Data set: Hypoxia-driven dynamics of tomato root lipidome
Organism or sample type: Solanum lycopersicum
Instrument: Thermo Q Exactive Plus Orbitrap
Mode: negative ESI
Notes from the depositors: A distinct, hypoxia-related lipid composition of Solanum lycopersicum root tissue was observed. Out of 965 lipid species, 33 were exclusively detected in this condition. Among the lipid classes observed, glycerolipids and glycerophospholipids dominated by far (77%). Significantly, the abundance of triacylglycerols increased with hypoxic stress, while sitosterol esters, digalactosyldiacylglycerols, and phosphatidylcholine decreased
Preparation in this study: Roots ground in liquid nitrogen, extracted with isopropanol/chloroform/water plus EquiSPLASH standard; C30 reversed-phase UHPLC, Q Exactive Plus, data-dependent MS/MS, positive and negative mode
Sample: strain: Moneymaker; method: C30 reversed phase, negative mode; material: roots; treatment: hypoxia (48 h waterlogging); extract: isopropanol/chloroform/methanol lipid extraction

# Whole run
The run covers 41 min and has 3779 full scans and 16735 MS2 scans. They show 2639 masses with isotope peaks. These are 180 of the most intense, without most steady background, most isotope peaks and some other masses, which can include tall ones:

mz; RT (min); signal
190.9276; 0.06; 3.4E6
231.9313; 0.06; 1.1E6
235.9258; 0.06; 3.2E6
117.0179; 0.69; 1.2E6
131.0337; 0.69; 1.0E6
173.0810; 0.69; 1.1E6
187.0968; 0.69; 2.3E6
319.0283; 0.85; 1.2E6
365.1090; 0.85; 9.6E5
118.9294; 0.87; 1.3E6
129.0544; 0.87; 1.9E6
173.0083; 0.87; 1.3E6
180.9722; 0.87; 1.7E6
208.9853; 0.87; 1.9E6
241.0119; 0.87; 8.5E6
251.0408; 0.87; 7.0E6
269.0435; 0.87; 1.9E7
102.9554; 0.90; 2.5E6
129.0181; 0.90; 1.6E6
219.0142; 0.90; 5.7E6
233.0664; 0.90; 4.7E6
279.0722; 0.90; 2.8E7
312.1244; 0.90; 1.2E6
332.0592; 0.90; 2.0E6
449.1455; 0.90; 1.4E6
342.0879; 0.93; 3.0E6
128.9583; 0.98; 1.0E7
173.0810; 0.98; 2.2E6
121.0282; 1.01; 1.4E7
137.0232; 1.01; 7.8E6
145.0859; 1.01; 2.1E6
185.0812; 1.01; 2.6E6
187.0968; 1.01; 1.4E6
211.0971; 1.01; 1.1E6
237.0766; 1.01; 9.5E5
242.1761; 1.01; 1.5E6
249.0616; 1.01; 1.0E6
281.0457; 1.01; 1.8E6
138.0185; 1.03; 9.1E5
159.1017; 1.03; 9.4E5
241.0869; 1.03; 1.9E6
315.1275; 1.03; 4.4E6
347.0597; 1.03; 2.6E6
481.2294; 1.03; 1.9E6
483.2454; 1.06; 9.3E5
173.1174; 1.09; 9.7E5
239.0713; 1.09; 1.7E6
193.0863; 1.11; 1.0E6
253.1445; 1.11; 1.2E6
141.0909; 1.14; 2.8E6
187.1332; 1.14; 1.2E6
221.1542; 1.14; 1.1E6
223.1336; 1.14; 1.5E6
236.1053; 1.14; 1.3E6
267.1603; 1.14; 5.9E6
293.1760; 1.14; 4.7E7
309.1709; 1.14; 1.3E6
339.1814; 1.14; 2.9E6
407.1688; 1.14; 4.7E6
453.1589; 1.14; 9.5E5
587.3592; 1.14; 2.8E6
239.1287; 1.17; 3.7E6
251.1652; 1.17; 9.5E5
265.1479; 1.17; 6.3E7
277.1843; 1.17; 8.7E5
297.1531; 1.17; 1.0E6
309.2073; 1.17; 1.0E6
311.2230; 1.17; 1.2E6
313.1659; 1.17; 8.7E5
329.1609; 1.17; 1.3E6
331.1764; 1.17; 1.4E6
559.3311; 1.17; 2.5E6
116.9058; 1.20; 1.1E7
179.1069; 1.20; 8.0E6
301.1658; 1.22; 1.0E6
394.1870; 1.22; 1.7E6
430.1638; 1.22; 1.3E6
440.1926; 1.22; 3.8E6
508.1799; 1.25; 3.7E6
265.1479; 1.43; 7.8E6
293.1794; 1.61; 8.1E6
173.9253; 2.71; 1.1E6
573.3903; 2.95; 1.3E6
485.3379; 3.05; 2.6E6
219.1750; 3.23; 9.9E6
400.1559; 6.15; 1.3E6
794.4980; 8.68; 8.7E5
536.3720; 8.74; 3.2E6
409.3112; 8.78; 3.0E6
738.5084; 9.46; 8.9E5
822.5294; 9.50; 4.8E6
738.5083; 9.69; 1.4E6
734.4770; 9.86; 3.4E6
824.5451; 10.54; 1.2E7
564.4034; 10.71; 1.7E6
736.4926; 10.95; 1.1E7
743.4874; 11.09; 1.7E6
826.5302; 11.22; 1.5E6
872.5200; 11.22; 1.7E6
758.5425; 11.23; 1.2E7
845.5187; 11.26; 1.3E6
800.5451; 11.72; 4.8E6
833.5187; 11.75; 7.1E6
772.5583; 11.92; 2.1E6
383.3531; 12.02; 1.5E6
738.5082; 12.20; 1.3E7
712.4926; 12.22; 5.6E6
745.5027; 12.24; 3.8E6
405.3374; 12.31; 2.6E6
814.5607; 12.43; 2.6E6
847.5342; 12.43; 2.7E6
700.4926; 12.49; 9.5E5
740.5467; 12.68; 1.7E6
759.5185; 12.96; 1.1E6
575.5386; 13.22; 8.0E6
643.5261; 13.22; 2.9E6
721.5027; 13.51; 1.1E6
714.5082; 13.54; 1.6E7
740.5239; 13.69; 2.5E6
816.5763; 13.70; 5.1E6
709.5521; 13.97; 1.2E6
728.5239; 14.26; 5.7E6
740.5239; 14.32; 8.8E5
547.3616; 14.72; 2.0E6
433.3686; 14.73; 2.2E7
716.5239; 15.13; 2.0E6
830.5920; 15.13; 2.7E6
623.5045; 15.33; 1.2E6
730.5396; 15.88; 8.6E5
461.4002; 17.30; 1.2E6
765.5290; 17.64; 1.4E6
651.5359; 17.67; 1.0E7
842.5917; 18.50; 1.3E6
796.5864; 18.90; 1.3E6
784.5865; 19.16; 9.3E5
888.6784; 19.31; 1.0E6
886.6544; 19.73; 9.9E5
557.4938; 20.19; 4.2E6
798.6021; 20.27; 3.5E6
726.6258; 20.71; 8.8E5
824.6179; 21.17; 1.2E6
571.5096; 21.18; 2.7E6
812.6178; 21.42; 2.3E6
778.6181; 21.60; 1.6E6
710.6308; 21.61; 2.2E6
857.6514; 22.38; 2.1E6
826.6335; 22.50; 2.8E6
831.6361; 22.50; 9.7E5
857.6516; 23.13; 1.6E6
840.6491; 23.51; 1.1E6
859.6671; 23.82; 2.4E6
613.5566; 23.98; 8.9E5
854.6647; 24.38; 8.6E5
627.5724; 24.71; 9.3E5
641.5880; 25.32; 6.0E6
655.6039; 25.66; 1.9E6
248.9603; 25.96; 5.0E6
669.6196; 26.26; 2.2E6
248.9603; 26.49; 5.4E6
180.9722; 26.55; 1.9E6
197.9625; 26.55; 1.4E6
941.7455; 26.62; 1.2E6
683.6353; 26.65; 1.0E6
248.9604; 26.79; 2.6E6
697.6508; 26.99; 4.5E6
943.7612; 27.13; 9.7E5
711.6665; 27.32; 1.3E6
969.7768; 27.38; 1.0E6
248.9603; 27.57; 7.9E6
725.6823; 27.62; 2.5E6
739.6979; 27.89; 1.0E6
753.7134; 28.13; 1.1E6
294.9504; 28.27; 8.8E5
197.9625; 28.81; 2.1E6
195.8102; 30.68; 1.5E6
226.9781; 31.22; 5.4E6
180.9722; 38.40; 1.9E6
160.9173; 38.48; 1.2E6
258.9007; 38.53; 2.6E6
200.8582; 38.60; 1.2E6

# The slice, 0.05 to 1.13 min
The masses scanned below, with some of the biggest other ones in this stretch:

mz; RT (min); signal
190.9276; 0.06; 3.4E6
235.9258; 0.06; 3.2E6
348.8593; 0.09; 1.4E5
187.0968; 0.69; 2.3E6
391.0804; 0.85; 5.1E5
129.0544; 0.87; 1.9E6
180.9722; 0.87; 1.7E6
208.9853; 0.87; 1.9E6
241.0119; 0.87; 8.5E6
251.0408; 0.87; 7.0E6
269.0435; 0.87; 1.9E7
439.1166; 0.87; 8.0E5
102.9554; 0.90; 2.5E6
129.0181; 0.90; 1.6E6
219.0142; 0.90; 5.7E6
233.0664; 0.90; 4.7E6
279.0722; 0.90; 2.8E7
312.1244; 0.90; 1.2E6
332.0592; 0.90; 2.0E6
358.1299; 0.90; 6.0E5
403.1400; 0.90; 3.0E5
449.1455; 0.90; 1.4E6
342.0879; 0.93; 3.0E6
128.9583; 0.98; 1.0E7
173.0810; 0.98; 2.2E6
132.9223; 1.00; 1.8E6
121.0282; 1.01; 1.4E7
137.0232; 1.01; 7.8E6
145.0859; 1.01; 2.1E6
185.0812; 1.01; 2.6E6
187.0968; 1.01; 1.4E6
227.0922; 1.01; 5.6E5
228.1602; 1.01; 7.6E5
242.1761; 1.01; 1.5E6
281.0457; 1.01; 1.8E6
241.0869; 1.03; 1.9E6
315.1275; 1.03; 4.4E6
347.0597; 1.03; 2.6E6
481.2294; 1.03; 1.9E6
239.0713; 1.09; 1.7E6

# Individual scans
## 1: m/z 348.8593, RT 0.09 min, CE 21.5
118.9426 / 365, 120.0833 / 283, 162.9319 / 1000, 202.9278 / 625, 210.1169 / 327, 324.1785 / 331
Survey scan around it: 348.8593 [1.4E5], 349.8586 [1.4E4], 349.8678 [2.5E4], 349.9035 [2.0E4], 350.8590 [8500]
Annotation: Reads as inorganic or metal-containing ion. This scan alone may not settle the call.

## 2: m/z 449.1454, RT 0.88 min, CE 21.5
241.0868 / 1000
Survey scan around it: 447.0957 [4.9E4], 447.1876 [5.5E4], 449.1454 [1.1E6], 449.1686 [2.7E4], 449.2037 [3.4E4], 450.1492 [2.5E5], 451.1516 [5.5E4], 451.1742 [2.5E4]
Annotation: Ion formula C22H25O10-; adduct and structure open.
Annotated peaks:
241.0868 C15H13O3-

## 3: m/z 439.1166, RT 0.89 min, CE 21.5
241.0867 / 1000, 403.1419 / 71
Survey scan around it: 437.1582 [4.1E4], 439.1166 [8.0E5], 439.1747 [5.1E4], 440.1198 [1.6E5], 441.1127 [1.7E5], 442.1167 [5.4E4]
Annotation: Comes out with scan 2, and together they fit one molecule, C21H24O8, as [M+HCOO]- there and [M+Cl]- here. So this ion is probably C21H24ClO8-.
Annotated peaks:
241.0867 C15H13O3- (loss of C6H11ClO5)

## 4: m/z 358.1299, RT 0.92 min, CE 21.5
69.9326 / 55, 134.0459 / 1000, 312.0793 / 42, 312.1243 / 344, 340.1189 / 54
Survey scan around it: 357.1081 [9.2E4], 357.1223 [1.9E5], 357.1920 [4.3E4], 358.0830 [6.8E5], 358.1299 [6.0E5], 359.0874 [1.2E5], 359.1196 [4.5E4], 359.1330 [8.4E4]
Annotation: Ion formula C19H20NO6-; adduct and structure open. Another ion of the same compound would help confirm this.
Annotated peaks:
340.1189 C19H18NO5- (loss of H2O)
312.1243 C18H18NO4- (loss of CH2O2)
134.0459 C4H8NO4-

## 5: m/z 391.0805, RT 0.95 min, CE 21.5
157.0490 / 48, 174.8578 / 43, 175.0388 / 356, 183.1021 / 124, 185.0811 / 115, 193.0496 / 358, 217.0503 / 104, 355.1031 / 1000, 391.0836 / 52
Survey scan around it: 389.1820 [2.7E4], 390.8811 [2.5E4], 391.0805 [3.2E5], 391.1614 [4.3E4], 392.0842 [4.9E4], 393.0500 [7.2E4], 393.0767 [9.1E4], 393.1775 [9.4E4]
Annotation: Ion formula C16H20ClO9-; adduct and structure open.
Annotated peaks:
391.0836 precursor
355.1031 C16H19O9- (loss of HCl)
193.0496 C10H9O4- (loss of C6H11ClO5)
185.0811 C9H13O4-
183.1021 C10H15O3-

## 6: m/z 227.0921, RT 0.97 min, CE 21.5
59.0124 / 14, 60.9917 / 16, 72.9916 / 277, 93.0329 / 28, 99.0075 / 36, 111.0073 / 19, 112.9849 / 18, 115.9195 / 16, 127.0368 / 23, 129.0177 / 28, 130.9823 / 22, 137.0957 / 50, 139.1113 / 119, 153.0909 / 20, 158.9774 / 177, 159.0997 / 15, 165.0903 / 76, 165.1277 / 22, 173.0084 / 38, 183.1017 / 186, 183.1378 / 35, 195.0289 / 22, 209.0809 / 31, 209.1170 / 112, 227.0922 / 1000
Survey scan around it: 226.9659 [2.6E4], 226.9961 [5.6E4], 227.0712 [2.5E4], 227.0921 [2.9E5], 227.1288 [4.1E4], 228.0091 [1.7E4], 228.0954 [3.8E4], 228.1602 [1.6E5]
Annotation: Losses from the precursor: H2O to 209.0809, CO2 to 183.1017.

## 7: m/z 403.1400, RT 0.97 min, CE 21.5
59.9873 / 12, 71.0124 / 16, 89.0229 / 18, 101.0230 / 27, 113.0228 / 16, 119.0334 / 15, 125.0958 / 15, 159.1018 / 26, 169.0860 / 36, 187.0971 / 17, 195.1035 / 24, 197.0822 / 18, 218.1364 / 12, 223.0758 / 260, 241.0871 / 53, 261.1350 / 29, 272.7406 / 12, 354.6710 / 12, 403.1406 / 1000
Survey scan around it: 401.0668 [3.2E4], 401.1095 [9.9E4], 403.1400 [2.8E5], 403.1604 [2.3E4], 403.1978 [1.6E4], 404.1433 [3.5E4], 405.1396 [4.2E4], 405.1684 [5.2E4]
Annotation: Comes out with scan 3, and the two masses fit one molecule, C21H24O8, as [M+Cl]- there and [M-H]- here. The ion is then C21H23O8-.
Annotated peaks:
403.1406 precursor
241.0871 C15H13O3- (loss of C6H10O5)
223.0758 C15H11O2- (loss of C6H12O6)
197.0822 C10H13O4-
195.1035 C11H15O3-
187.0971 C9H15O4-
169.0860 C9H13O3-
159.1018 C8H15O3-

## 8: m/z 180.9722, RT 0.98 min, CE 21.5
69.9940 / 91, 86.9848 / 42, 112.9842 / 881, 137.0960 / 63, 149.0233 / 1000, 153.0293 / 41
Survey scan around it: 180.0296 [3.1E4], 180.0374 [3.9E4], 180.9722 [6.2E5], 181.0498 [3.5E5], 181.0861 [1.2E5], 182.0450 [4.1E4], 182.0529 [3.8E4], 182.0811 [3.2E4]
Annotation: Reads as inorganic or metal-containing ion. This scan alone may not settle the call.

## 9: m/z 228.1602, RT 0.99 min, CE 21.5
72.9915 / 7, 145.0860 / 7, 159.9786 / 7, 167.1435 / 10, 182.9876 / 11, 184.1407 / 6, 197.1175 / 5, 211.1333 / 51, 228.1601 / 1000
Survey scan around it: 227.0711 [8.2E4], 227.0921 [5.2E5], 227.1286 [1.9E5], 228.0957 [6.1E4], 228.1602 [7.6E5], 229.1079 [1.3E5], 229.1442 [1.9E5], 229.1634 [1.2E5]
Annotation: Candidate ion formulas, none certain: C12H22NO3-, score 0.70. The first would be C12H23NO3 as [M-H]-. If C12H22NO3-: assigned product ions: 211.1333 C12H19O3-, 197.1175 C11H17O3-, 167.1435 C11H19O-, 145.0860 C7H13O3-. Losses from the precursor: NH3 to 211.1333, CH5N to 197.1175.

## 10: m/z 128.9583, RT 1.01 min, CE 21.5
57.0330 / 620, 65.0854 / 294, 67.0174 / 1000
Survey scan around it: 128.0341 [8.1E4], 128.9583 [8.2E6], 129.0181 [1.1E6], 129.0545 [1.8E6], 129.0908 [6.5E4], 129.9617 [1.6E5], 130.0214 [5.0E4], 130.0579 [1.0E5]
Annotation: Reads as inorganic or metal-containing ion. This scan alone may not settle the call.

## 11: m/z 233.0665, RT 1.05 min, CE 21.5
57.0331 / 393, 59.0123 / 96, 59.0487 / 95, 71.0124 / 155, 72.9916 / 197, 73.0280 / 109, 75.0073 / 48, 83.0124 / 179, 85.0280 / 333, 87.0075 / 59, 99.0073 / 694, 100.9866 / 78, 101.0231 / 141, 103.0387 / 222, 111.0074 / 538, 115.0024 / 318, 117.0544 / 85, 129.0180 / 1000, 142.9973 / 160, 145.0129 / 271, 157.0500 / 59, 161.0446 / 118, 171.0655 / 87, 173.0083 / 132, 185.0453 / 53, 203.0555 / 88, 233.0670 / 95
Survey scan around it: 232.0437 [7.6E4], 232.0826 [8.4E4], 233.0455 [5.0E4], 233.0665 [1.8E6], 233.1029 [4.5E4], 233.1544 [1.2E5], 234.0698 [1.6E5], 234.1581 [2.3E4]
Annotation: Likely formula C9H14O7 ([M-H]-, ion C9H13O7-).

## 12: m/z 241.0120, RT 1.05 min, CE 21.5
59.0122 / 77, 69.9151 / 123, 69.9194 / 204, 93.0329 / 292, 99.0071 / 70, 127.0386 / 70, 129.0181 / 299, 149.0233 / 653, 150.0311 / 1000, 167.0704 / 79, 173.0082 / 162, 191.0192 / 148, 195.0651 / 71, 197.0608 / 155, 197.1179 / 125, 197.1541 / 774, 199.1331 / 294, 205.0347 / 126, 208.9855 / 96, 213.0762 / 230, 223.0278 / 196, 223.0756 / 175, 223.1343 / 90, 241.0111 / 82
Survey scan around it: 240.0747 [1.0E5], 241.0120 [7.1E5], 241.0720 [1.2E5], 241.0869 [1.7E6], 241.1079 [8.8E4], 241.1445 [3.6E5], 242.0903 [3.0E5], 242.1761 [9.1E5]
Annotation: Ion formula probably C7H10ClO7-. Another ion of the same compound would help confirm this. The spectrum may be mixed.

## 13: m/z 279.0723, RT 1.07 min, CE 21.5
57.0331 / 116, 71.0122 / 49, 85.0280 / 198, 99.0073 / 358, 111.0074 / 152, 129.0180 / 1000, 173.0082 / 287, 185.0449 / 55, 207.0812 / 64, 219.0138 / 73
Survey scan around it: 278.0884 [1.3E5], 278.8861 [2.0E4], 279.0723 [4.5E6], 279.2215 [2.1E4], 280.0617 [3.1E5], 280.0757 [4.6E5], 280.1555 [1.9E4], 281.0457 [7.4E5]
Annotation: Appears at about the same time as scan 11, and the two masses fit one molecule, C9H14O7, as [M-H]- there and [M+HCOO]- here. The ion is then C10H15O9-.

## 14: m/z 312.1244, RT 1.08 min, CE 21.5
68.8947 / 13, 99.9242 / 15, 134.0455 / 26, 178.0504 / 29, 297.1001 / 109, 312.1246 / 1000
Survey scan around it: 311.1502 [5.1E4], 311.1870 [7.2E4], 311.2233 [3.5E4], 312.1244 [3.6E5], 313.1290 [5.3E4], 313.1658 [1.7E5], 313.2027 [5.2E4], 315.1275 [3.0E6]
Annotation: Tentatively feruloyltyramine, COc1cc(C=CC(=O)NCCc2ccc(O)cc2)ccc1O (C18H19NO4, [M-H]-).
Annotated peaks:
312.1246 precursor
297.1001 C17H15NO4-•
178.0504 C9H8NO3- (loss of C9H10O)
134.0455 C4H8NO4- (loss of C14H10)
Ranked candidates for C18H19NO4 [M-H]-:
feruloyltyramine, COc1cc(C=CC(=O)NCCc2ccc(O)cc2)ccc1O: 55%
N-Caffeoyl O-methyltyramine, COc1ccc(CCNC(=O)C=Cc2ccc(O)c(O)c2)cc1: 10%
COc1ccc(C=CC(=O)NCCc2ccc(O)cc2)cc1O: 9%
COc1ccc(C=CC(=O)NCCc2ccc(O)c(O)c2)cc1: 6%
other: 20%

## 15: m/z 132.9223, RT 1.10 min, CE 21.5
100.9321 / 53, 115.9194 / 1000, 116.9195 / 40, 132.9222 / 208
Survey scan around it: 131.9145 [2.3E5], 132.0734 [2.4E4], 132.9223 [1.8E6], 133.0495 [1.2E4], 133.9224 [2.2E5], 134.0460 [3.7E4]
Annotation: Reads as inorganic or metal-containing ion. This scan alone may not settle the call.

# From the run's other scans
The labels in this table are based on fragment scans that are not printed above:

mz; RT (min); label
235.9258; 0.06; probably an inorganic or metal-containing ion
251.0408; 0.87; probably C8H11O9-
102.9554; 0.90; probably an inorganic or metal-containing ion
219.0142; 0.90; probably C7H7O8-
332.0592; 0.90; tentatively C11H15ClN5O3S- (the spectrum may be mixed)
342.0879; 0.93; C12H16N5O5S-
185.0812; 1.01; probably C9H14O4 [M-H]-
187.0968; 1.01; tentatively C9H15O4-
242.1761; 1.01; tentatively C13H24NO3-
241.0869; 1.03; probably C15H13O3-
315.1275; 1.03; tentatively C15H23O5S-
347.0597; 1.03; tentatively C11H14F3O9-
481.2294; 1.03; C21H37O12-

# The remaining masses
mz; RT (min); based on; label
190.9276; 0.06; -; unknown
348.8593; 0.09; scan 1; probably an inorganic or metal-containing ion
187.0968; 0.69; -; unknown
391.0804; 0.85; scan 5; C16H20ClO9-
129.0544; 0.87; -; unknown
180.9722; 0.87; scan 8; probably an inorganic or metal-containing ion
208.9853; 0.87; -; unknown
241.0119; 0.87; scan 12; tentatively C7H10ClO7- (the spectrum may be mixed)
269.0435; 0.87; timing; probably [M+Cl]- of the molecule that gives 233.0664 (C9H14O7)
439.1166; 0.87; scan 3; probably C21H24O8 [M+Cl]-
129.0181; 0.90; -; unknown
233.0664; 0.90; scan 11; probably C9H14O7 [M-H]-
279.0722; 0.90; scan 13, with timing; probably [M+HCOO]- of the molecule that gives 233.0664 (C9H14O7)
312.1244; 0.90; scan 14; tentatively feruloyltyramine, C18H19NO4 [M-H]-
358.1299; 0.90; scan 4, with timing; probably [M+HCOO]- of the molecule that gives 312.1244 (tentatively feruloyltyramine)
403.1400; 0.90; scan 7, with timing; probably [M-H]- of the molecule that gives 439.1166 (C21H24O8)
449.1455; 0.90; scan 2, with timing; probably [M+HCOO]- of the molecule that gives 439.1166 (C21H24O8)
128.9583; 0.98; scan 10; probably an inorganic or metal-containing ion
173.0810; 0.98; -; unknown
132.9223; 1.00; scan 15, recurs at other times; probably an inorganic or metal-containing ion (perhaps background, or a peak's tail)
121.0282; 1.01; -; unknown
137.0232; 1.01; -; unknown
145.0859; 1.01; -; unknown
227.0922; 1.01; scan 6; unknown
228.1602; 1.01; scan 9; unknown
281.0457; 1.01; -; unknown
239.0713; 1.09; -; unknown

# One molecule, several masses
- At 0.87 min, 3 masses probably come from one molecule, C21H24O8: 439.1166 [M+Cl]-, 403.1400 [M-H]- and 449.1455 [M+HCOO]-.
- At 0.90 min, 2 masses probably come from one molecule, tentatively feruloyltyramine (C18H19NO4): 312.1244 [M-H]- and 358.1299 [M+HCOO]-.
- At 0.90 min, 3 masses probably come from one molecule, C9H14O7: 233.0664 [M-H]-, 279.0722 [M+HCOO]- and 269.0435 [M+Cl]-.